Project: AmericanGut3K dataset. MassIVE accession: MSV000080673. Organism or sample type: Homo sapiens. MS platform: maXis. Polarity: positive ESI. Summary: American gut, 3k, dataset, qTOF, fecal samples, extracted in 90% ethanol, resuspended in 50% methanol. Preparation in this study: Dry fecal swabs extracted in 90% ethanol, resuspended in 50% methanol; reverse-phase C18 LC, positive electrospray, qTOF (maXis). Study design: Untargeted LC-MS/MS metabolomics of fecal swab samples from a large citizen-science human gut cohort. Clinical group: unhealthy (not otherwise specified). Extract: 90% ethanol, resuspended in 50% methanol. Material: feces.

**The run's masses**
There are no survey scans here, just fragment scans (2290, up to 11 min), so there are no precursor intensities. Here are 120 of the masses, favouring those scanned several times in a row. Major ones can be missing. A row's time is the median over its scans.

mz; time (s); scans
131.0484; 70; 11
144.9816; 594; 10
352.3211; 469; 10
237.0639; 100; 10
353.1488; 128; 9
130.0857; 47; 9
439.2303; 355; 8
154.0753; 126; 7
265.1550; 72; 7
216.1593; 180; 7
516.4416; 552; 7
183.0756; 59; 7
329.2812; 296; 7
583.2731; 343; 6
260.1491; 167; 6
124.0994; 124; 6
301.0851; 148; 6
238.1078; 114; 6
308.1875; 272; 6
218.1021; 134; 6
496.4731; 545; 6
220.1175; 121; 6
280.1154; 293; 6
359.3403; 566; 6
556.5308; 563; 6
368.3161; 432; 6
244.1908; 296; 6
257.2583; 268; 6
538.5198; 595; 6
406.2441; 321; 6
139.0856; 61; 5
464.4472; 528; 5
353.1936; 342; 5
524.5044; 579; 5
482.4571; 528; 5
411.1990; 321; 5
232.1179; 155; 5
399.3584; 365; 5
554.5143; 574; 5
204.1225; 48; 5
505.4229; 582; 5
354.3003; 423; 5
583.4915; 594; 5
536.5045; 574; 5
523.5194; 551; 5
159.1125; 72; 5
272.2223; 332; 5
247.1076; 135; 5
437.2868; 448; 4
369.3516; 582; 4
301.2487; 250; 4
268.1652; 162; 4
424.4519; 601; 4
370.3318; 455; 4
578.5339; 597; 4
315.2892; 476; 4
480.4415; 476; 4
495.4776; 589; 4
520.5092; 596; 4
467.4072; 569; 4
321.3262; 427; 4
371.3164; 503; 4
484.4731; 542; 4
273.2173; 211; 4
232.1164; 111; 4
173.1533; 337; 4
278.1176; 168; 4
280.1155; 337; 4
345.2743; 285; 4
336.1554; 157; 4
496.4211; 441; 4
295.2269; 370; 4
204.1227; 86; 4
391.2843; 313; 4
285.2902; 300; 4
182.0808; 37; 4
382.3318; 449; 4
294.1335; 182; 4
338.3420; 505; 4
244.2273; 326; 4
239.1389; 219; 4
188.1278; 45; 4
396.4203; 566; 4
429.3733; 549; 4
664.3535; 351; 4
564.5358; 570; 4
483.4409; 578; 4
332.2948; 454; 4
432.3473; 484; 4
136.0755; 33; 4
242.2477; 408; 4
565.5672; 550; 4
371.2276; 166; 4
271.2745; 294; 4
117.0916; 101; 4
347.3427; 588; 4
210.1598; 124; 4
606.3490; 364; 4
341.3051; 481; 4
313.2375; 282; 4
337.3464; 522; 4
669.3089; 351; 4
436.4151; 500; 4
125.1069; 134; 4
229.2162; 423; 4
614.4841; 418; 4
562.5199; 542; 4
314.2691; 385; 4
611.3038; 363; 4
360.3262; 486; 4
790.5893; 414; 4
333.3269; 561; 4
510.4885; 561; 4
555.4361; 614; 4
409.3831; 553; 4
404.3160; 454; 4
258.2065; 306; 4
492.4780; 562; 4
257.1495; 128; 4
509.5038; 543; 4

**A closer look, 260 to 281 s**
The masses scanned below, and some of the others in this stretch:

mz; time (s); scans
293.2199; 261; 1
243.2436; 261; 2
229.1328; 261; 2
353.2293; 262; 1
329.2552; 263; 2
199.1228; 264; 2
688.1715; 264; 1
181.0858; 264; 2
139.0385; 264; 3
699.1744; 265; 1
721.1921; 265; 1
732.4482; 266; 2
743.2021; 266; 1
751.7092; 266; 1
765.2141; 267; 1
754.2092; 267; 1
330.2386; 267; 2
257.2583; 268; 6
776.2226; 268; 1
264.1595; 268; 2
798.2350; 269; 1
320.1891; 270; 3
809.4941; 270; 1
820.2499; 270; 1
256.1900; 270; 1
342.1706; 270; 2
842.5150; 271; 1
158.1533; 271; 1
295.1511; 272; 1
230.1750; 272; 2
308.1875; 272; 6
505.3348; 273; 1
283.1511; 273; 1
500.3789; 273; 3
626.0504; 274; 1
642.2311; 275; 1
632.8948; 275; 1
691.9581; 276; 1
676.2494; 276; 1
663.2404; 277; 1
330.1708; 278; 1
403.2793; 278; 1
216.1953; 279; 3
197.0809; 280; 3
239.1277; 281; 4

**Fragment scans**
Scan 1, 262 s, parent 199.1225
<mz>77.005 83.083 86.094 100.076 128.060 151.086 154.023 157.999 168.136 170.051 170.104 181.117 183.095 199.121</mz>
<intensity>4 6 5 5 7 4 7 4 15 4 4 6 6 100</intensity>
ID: Unassigned.

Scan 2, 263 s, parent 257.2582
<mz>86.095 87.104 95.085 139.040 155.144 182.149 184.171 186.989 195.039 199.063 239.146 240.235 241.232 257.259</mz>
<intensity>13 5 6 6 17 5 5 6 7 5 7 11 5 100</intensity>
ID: The ion is C15H33N2O+. This scan alone may not settle the call.

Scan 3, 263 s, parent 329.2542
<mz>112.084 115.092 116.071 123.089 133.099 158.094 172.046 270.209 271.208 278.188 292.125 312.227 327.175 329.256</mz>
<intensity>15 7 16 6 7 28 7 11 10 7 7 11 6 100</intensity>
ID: Precursor loses NH3 to 312.227.

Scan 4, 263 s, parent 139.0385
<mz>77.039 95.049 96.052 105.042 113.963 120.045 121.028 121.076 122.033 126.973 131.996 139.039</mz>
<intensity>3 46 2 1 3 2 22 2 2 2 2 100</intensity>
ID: C7H7O3+; most likely C7H6O3 as [M+H]+. No structure assigned.
Annotated peaks:
- 77.039 C6H5+ loss of CH2O3
- 95.049 C6H7O+ loss of CO2
- 121.028 C7H5O2+ loss of H2O
- 139.039 precursor

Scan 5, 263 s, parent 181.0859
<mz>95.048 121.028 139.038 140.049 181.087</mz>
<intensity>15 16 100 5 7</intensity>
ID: C10H13O3+; most likely C10H12O3 as [M+H]+. No structure assigned. Likely class: Benzene and substituted derivatives.
Annotated peaks:
- 95.048 C6H7O+ loss of C4H6O2
- 121.028 C7H5O2+ loss of C3H8O
- 139.038 C7H7O3+ loss of C3H6
- 181.087 precursor
Chance of each structure for C10H12O3 [M+H]+:
- Propylparaben, CCCOC(=O)c1ccc(O)cc1 0.35
- Isopropylparaben, CC(C)OC(=O)c1ccc(O)cc1 0.26
- 4-Propoxybenzoic acid, CCCOc1ccc(C(=O)O)cc1 0.05
- 4-Isopropoxybenzoic acid, CC(C)Oc1ccc(C(=O)O)cc1 0.04
- none of these 0.30

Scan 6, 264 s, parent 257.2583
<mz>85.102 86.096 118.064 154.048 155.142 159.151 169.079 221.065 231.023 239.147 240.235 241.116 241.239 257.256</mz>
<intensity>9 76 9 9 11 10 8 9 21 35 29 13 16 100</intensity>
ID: By mass alone: 155.142 C10H19O+, 86.096 C5H12N+. Often a marker: 86.096 (leucine or isoleucine immonium); isomers are possible.

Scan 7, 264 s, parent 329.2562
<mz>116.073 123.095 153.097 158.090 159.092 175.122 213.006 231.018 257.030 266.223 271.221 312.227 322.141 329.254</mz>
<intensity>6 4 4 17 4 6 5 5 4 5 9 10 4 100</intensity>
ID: Best ion formula, uncertain: C16H33N4O3+. This scan alone may not settle the call.

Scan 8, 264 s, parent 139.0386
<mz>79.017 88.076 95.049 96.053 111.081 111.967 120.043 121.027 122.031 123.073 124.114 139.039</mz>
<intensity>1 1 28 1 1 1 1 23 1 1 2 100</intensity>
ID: The ion is C7H7O3+.
Annotated peaks:
- 95.049 C6H7O+ loss of CO2
- 121.027 C7H5O2+ loss of H2O
- 139.039 precursor

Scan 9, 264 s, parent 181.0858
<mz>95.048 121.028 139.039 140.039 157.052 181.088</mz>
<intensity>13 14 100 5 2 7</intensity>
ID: C10H13O3+; most likely C10H12O3 as [M+H]+. No structure assigned. Likely class: Benzene and substituted derivatives.
Annotated peaks:
- 95.048 C6H7O+ loss of C4H6O2
- 121.028 C7H5O2+ loss of C3H8O
- 139.039 C7H7O3+ loss of C3H6
Chance of each structure for C10H12O3 [M+H]+:
- Propylparaben, CCCOC(=O)c1ccc(O)cc1 0.35
- Isopropylparaben, CC(C)OC(=O)c1ccc(O)cc1 0.26
- 4-Propoxybenzoic acid, CCCOc1ccc(C(=O)O)cc1 0.05
- 4-Isopropoxybenzoic acid, CC(C)Oc1ccc(C(=O)O)cc1 0.04
- none of these 0.30

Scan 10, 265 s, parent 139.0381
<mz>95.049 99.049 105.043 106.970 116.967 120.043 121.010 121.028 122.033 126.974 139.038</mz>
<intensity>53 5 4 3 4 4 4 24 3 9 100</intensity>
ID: Precursor loses H2O to 121.028, CO2 to 95.049. By mass alone: 95.049 C6H7O+.

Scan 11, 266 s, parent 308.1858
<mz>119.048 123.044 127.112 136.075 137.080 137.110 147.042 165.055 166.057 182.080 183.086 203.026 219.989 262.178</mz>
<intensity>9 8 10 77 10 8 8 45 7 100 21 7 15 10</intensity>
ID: Best ion formula, uncertain: C17H26NO4+. This ion alone may not settle the call.
Annotated peaks:
- 119.048 C8H7O+
- 123.044 C7H7O2+
- 127.112 C8H15O+
- 182.080 C9H12NO3+

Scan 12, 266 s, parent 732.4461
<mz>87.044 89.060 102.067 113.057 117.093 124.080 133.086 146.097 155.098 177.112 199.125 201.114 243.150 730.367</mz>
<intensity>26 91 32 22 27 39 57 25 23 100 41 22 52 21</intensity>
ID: By mass alone: 89.060 C4H9O2+, 87.044 C4H7O2+. Often a marker: 89.060 (polyethylene glycol unit); isomers are possible.

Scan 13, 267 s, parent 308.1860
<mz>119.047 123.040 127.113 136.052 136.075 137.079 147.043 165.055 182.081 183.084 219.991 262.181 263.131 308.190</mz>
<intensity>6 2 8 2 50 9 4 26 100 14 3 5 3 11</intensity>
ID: Best ion formula, uncertain: C17H26NO4+. This ion alone may not settle the call.
Annotated peaks:
- 165.055 C9H9O3+
- 182.081 C9H12NO3+

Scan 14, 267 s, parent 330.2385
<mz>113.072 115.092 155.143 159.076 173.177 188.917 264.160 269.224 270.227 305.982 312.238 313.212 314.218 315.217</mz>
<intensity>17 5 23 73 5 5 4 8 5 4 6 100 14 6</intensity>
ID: Precursor loses NH3 to 313.212. Candidate ion formulas, none certain: C16H32N3O4+, score 0.96. Top candidate: [M+H]+ of C16H31N3O4. Under C16H32N3O4+: peaks explained: 313.212 C16H29N2O4+, 159.076 C6H11N2O3+, 155.143 C10H19O+, 113.072 C5H9N2O+. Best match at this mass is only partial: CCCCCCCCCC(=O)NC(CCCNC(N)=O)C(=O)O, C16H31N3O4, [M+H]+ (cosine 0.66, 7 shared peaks).

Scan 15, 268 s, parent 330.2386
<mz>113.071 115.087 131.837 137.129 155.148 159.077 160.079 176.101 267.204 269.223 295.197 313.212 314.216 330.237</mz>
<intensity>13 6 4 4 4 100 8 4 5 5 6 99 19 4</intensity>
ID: Precursor loses NH3 to 313.212. By mass alone: 113.071 C5H9N2O+.

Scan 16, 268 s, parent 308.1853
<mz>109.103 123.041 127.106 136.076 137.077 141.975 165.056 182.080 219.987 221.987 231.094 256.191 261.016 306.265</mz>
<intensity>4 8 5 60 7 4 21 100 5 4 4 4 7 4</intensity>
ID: Best ion formula, uncertain: C17H26NO4+. This ion alone may not settle the call.
Annotated peaks:
- 165.056 C12H7N+•
- 182.080 C9H12NO3+

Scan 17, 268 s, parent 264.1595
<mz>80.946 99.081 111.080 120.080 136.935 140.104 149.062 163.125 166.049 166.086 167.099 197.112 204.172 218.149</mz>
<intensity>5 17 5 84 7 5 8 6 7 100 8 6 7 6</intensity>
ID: C15H22NO3+; most likely C15H21NO3 as [M+H]+. No structure assigned. This scan alone may not settle the call.
Annotated peaks:
- 111.080 C7H11O+
- 120.080 C8H10N+
- 166.049 C8H8NO3+ loss of C7H14
- 166.086 C9H12NO2+ loss of C6H10O

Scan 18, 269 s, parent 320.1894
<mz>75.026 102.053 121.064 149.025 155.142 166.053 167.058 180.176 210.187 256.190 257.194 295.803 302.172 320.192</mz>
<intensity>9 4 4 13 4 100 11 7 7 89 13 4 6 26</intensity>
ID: C15H30NO4S+; most likely C15H29NO4S as [M+H]+. No structure assigned. Likely class: Carboxylic acids and derivatives.
Annotated peaks:
- 75.026 C3H7S+
- 121.064 C8H9O+
- 166.053 C5H12NO3S+
- 256.190 C14H26NO3+ loss of CH4OS
Chance of each structure for C15H29NO4S [M+H]+:
- 2-(decanoylamino)-4-methylsulfinylbutanoic acid, CCCCCCCCCC(=O)NC(CCS(C)=O)C(=O)O (in silico) 0.16
- none of these 0.84

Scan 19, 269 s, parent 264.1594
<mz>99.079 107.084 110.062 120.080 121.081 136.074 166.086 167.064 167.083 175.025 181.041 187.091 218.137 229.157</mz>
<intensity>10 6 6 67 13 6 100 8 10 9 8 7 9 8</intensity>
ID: C15H22NO3+; most likely C15H21NO3 as [M+H]+. No structure assigned. This scan alone may not settle the call.
Annotated peaks:
- 120.080 C8H10N+
- 166.086 C9H12NO2+ loss of C6H10O

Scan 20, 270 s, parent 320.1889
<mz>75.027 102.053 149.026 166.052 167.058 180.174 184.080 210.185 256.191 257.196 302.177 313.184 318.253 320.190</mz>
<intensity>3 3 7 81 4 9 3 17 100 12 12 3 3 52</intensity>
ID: C15H30NO4S+; most likely C15H29NO4S as [M+H]+. No structure assigned.

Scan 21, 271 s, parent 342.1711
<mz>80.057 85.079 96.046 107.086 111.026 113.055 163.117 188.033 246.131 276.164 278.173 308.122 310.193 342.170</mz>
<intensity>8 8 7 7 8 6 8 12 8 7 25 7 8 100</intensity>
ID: Elutes with scan 18, and the two masses fit one molecule, C15H29NO4S, as [M+H]+ there and [M+Na]+ here. So this ion is probably C15H29NNaO4S+.

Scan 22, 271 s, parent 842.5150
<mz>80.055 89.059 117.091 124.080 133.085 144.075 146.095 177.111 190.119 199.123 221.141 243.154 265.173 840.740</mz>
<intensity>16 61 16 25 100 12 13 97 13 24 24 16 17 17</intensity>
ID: By mass alone: 117.091 C6H13O2+, 89.059 C4H9O2+. Often a marker: 89.059 (polyethylene glycol unit); isomers are possible.

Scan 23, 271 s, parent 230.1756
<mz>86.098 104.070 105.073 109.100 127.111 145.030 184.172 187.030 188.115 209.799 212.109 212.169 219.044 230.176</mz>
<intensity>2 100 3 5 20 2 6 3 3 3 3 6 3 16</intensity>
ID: Tentatively 2-acetamidodecanoic acid, CCCCCCCCC(NC(C)=O)C(=O)O (C12H23NO3, [M+H]+). This scan alone may not settle the call.
Annotated peaks:
- 104.070 C4H10NO2+
- 127.111 C8H15O+
- 230.176 precursor
Chance of each structure for C12H23NO3 [M+H]+:
- 2-acetamidodecanoic acid, CCCCCCCCC(NC(C)=O)C(=O)O 0.51
- none of these 0.49

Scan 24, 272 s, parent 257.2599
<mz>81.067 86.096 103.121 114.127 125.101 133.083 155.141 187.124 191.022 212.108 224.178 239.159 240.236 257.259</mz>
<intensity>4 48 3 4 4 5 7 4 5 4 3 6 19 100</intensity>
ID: C15H33N2O+; most likely C15H32N2O as [M+H]+. No structure assigned. This scan alone may not settle the call.
Annotated peaks:
- 86.096 C5H12N+
- 114.127 C7H16N+
- 257.259 precursor

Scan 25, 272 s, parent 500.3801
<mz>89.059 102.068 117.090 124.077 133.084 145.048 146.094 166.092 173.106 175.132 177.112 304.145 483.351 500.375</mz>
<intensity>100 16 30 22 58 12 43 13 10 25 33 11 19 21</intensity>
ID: [M+NH4]+ of C24H50O9; probably PPG (8), CC(O)COC(C)COC(C)COC(C)COC(C)COC(C)COC(C)COC(C)CO or a near isomer. Likely class: Organooxygen compounds. This scan alone may not settle the call.
Annotated peaks:
- 89.059 C4H9O2+
- 117.090 C6H13O2+
- 145.048 C6H9O4+
- 175.132 C9H19O3+
- 177.112 C8H17O4+
- 483.351 C24H51O9+ loss of NH3
- 500.375 precursor
Chance of each structure for C24H50O9 [M+NH4]+:
- PPG (8), CC(O)COC(C)COC(C)COC(C)COC(C)COC(C)COC(C)COC(C)CO 0.37
- CC(O)COC(C)COC(C)COC(C)COCC(C)OCC(C)OCC(C)OCC(C)O 0.06
- OCCCOCCCOCCCOCCCOCCCOCCCOCCCOCCCO 0.03
- none of these 0.54

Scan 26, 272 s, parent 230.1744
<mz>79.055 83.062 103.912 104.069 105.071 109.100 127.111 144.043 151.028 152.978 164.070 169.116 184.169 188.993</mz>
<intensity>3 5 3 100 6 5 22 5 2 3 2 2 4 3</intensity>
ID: Best ion formula, uncertain: C12H24NO3+. This scan alone may not settle the call.
Annotated peaks:
- 104.069 C4H10NO2+
- 109.100 C8H13+
- 127.111 C8H15O+
Chance of each structure for C12H23NO3 [M+H]+:
- 2-acetamidodecanoic acid, CCCCCCCCC(NC(C)=O)C(=O)O 0.33
- none of these 0.67

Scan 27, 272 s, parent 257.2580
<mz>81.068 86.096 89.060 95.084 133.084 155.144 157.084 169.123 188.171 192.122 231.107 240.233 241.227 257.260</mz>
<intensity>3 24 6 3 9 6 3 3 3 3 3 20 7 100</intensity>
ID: By mass alone: 86.096 C5H12N+. Often a marker: 86.096 (leucine or isoleucine immonium); isomers are possible.

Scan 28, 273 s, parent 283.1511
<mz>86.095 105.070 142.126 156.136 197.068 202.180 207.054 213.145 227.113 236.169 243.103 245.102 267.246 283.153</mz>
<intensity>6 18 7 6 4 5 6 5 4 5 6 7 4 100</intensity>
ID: By mass alone: 105.070 C8H9+.

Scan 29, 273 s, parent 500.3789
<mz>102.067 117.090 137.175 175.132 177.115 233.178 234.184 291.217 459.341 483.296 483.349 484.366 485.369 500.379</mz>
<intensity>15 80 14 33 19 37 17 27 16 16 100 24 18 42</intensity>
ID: Best ion formula, uncertain: C24H54NO9+.

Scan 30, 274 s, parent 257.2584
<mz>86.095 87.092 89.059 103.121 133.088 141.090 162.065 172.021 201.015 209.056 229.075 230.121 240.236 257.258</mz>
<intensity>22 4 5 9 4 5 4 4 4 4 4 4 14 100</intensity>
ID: C15H33N2O+; most likely C15H32N2O as [M+H]+. No structure assigned.

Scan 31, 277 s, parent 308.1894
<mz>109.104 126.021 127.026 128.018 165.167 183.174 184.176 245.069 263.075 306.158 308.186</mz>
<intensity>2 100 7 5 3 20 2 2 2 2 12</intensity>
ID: Best ion formula, uncertain: C14H30NO4S+. Likely class: Fatty Acyls.
Annotated peaks:
- 126.021 C2H8NO3S+
- 183.174 C12H23O+
- 308.186 precursor

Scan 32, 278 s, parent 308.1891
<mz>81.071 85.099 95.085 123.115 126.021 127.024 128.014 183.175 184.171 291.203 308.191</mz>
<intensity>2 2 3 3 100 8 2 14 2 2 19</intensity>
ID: Tentatively the lipid FA 12:0 amide of taurine (C14H29NO4S, [M+H]+). This scan alone may not settle the call.
Annotated peaks:
- 126.021 C2H8NO3S+
- 183.175 C12H23O+
- 308.191 precursor

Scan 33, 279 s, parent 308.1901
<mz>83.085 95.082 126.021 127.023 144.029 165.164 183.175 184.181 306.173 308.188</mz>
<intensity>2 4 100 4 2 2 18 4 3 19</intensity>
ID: Best ion formula, uncertain: C14H30NO4S+. Likely class: Fatty Acyls.
Annotated peaks:
- 126.021 C2H8NO3S+
- 183.175 C12H23O+
- 308.188 precursor

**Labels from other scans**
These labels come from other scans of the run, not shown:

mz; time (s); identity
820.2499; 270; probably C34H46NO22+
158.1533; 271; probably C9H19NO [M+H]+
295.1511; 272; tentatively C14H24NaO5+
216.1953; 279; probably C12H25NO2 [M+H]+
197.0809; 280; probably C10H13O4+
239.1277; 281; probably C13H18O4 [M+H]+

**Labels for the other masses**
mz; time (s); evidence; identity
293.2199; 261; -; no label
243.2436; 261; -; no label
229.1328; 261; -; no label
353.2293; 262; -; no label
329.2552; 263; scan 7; tentatively C16H33N4O3+
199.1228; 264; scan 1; no label
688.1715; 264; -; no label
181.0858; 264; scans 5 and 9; probably C10H12O3 [M+H]+
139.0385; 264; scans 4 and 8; probably C7H6O3 [M+H]+
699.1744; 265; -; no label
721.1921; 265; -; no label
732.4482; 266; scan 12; no label
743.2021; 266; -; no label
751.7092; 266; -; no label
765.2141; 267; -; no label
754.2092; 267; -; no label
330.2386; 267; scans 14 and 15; no label
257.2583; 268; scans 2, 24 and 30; probably C15H32N2O [M+H]+
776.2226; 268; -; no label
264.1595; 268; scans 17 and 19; probably C15H21NO3 [M+H]+
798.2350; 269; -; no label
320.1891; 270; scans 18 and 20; probably C15H29NO4S [M+H]+
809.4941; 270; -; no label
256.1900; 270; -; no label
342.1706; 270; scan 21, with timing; probably [M+Na]+ of the molecule that gives 320.1891 (C15H29NO4S)
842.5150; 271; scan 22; no label
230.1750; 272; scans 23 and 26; tentatively 2-acetamidodecanoic acid, C12H23NO3 [M+H]+
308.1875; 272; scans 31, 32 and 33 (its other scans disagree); tentatively FA 12:0 amide of taurine, C14H29NO4S [M+H]+
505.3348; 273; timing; probably [M+Na]+ of the molecule that gives 500.3789 (likely PPG (8) or an isomer), usually a lab contaminant
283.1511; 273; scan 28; no label
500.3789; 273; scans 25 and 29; likely PPG (8) or an isomer, C24H50O9 [M+NH4]+, usually a lab contaminant
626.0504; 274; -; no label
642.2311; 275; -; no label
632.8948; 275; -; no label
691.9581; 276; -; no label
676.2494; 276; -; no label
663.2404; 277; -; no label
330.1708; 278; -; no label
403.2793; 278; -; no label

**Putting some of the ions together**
- At 270 s, 2 masses probably come from one molecule, C15H29NO4S: 320.1891 [M+H]+ and 342.1706 [M+Na]+.
- At 273 s, 2 masses probably come from one molecule, likely PPG (8) or an isomer (C24H50O9), usually a lab contaminant: 500.3789 [M+NH4]+ and 505.3348 [M+Na]+.